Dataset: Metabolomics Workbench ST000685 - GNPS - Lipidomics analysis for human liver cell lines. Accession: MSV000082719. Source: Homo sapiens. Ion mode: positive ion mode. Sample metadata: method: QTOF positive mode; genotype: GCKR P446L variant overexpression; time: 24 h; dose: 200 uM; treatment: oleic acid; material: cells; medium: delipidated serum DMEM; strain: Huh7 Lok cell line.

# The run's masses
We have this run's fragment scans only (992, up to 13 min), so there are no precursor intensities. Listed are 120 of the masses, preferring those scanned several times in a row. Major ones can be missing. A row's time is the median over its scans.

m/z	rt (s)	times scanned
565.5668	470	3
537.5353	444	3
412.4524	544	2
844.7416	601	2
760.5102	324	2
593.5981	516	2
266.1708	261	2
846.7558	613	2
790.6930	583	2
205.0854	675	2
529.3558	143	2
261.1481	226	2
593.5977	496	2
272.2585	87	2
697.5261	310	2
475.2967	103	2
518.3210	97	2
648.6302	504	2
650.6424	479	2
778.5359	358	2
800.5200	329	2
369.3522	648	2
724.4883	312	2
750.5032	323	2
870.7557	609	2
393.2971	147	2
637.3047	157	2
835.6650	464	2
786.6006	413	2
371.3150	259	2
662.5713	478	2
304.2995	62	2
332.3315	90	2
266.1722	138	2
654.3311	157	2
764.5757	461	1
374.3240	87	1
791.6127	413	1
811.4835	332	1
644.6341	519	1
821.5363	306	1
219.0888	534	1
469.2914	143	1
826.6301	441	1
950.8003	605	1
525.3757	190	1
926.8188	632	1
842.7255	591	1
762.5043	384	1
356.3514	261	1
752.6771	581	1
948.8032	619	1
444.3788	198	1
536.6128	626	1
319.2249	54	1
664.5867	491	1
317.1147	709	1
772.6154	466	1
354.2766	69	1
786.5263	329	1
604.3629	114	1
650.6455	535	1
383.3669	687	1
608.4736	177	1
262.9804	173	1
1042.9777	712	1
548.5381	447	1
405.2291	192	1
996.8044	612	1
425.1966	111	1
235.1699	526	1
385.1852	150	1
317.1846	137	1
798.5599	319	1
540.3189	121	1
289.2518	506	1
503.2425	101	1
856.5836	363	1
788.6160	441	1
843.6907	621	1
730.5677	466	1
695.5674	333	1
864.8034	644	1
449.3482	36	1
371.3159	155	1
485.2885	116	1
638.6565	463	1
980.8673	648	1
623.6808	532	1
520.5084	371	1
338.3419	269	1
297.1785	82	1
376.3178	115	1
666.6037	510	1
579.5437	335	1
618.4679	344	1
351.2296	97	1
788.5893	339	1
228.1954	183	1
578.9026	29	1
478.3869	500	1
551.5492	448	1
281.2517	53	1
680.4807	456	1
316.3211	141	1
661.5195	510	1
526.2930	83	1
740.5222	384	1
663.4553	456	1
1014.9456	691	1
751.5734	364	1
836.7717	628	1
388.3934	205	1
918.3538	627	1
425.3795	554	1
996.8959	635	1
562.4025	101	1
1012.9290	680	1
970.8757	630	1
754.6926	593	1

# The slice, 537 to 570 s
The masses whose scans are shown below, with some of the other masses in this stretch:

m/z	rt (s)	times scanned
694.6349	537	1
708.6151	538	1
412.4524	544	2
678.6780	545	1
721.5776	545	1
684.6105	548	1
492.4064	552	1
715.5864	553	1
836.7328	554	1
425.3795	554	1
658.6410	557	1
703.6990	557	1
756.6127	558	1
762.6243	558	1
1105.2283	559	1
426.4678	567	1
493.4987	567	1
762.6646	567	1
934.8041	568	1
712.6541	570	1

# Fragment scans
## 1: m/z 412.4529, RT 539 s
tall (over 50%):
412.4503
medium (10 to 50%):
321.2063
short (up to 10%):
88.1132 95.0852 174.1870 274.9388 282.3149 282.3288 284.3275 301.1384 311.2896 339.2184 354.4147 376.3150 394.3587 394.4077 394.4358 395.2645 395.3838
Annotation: Ion formula probably C27H58NO+. A better scan would help confirm this.

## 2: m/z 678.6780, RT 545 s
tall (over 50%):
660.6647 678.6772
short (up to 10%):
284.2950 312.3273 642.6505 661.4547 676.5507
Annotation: A weak lead: Cer 44:1;O2, C44H87NO3, [M+H]+.
Peak formulas, by exact mass:
284.2950 = C18H38NO+
660.6647 = C44H86NO2+ (H2O lost)
678.6772 = C44H88NO3+ (precursor)

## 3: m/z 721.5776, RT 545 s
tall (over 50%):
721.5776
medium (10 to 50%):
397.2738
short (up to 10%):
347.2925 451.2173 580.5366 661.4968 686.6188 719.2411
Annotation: [M+Na]+ of C45H78O5; a weak lead is CCCCCCCCCC=CCCCCCCCCCC(=O)OC1CCC2(C)C(CCC3C2CC(O)C2(C)C(C(C)CCC(=O)O)CCC32)C1 or something close to it.

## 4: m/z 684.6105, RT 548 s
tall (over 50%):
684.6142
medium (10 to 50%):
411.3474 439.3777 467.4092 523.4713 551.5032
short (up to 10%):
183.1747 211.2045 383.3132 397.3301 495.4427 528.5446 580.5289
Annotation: Level 3: TG 38:0 | C41H78O6 | [M+NH4]+. Only the total of carbons and double bonds is known.
Peak formulas, by exact mass:
183.1747 = C12H23O+
383.3132 = C23H43O4+
397.3301 = C24H45O4+
411.3474 = C25H47O4+
439.3777 = C27H51O4+
467.4092 = C29H55O4+
495.4427 = C31H59O4+ (C10H23NO2 lost)
523.4713 = C33H63O4+ (C8H19NO2 lost)
551.5032 = C35H67O4+ (C6H15NO2 lost)
580.5289 = C36H70NO4+ (C5H12O2 lost)
684.6142 = C41H82NO6+ (precursor)

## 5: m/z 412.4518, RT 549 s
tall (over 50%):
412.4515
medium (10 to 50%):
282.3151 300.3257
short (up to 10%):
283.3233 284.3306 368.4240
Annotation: Likely formula C27H58NO ([M]+, ion C27H58NO+).
Peak formulas, by exact mass:
282.3151 = C19H40N+ (C8H18O lost)
284.3306 = C19H42N+ (C8H16O lost)
300.3257 = C19H42NO+ (C8H16 lost)
412.4515 = C27H58NO+ (precursor)

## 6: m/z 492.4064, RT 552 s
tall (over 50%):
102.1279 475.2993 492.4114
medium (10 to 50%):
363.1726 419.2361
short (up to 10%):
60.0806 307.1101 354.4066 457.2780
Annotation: Fragments with one fitting formula: 102.1279 C6H16N+, 60.0806 C3H10N+.

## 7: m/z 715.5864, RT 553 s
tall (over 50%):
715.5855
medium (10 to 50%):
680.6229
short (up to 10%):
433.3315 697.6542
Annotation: Composition C43H80NaO6+; not identified further. Another ion of the same compound would help confirm this.

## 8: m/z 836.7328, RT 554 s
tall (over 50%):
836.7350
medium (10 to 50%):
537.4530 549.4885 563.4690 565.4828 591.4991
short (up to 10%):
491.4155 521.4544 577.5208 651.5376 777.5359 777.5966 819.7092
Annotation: Likely formula C51H94O7 ([M+NH4]+, ion C51H98NO7+).
Peak formulas, by exact mass:
521.4544 = C33H61O4+
537.4530 = C33H61O5+
549.4885 = C35H65O4+
563.4690 = C35H63O5+
565.4828 = C35H65O5+
577.5208 = C37H69O4+
591.4991 = C37H67O5+
819.7092 = C51H95O7+ (NH3 lost)
836.7350 = C51H98NO7+ (precursor)

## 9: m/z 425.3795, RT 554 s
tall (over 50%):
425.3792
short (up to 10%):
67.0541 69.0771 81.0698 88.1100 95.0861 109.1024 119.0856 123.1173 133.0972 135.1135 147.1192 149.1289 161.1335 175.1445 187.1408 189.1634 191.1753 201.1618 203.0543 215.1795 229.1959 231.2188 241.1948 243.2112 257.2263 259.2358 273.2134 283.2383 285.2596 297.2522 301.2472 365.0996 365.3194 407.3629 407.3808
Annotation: Composition C30H49O+; not identified further.

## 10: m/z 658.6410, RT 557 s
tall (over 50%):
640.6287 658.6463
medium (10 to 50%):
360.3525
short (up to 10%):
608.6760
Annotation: Reads as inorganic or metal-containing ion.

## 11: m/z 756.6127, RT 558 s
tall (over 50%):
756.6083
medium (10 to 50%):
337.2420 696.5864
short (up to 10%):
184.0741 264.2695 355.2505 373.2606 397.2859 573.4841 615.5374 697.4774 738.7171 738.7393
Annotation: Ion formula probably C47H82NO6+. A better scan would help confirm this.
Peak formulas, by exact mass:
264.2695 = C18H34N+
337.2420 = C23H31NO+•
355.2505 = C23H33NO2+•
397.2859 = C30H37+
573.4841 = C37H65O4+ (C10H17NO2 lost)
615.5374 = C40H71O4+ (C7H11NO2 lost)
696.5864 = C45H78NO4+ (C2H4O2 lost)
756.6083 = C47H82NO6+ (precursor)

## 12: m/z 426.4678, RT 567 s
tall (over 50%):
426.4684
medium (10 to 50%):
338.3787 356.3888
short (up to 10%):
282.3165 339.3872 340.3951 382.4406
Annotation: Composition C28H60NO+; not identified further.
Peak formulas, by exact mass:
338.3787 = C23H48N+ (C5H12O lost)
340.3951 = C23H50N+ (C5H10O lost)
356.3888 = C23H50NO+ (C5H10 lost)
426.4684 = C28H60NO+ (precursor)

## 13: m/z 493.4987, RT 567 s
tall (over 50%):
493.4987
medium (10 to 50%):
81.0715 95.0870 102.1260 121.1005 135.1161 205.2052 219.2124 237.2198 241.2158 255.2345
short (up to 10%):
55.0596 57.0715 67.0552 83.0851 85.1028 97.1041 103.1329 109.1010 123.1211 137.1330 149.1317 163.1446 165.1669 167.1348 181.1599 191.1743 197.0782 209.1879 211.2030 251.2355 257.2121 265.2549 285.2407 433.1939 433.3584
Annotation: Fragments with one fitting formula: 149.1317 C11H17+, 137.1330 C10H17+, 135.1161 C10H15+, 121.1005 C9H13+, 109.1010 C8H13+, 83.0851 C6H11+, 67.0552 C5H7+.

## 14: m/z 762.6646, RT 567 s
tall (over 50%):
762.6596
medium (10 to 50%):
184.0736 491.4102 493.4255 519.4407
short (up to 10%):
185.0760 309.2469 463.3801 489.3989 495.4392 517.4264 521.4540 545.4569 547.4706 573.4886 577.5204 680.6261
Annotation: [M+NH4]+ of TG 44:3, C47H84O6 (rule-based lipid annotation).
Peak formulas, by exact mass:
463.3801 = C29H51O4+
491.4102 = C31H55O4+
493.4255 = C31H57O4+
495.4392 = C31H59O4+
517.4264 = C33H57O4+
519.4407 = C33H59O4+
521.4540 = C33H61O4+
545.4569 = C35H61O4+
547.4706 = C35H63O4+
573.4886 = C37H65O4+ (C10H23NO2 lost)
762.6596 = C47H88NO6+ (precursor)

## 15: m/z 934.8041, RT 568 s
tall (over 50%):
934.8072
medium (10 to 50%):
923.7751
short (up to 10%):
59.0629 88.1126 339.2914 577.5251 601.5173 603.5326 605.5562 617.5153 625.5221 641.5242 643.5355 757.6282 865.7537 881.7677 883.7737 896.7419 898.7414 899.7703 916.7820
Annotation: Ion formula probably C57H108NO8+. Likely class: Glycerolipids.
Peak formulas, by exact mass:
601.5173 = C39H69O4+
603.5326 = C39H71O4+
617.5153 = C39H69O5+
865.7537 = C53H101O8+ (C4H7N lost)
899.7703 = C57H103O7+ (H2O + NH3 lost)
934.8072 = C57H108NO8+ (precursor)

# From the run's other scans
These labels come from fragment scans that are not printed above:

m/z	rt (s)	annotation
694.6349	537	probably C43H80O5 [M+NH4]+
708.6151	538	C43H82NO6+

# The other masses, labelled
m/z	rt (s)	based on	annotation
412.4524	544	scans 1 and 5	probably C27H58NO [M]+
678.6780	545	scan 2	tentatively Cer 44:1;O2, C44H87NO3 [M+H]+
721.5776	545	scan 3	tentatively CCCCCCCCCC=CCCCCCCCCCC(=O)OC1CCC2(C)C(CCC3C2CC(O)C2(C)C(C(C)CCC(=O)O)CCC32)C1 or an isomer, C45H78O5 [M+Na]+
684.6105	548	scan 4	TG 38:0, C41H78O6 [M+NH4]+
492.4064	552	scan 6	unknown
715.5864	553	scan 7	probably C43H80NaO6+
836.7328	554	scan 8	probably C51H94O7 [M+NH4]+
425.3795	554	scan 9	probably C30H49O+
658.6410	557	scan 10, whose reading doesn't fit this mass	unknown
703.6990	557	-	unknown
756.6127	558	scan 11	tentatively C47H82NO6+
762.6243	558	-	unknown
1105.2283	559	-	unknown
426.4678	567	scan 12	C28H60NO+
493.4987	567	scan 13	unknown
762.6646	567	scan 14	TG 44:3, C47H84O6 [M+NH4]+
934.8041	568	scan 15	tentatively C57H108NO8+
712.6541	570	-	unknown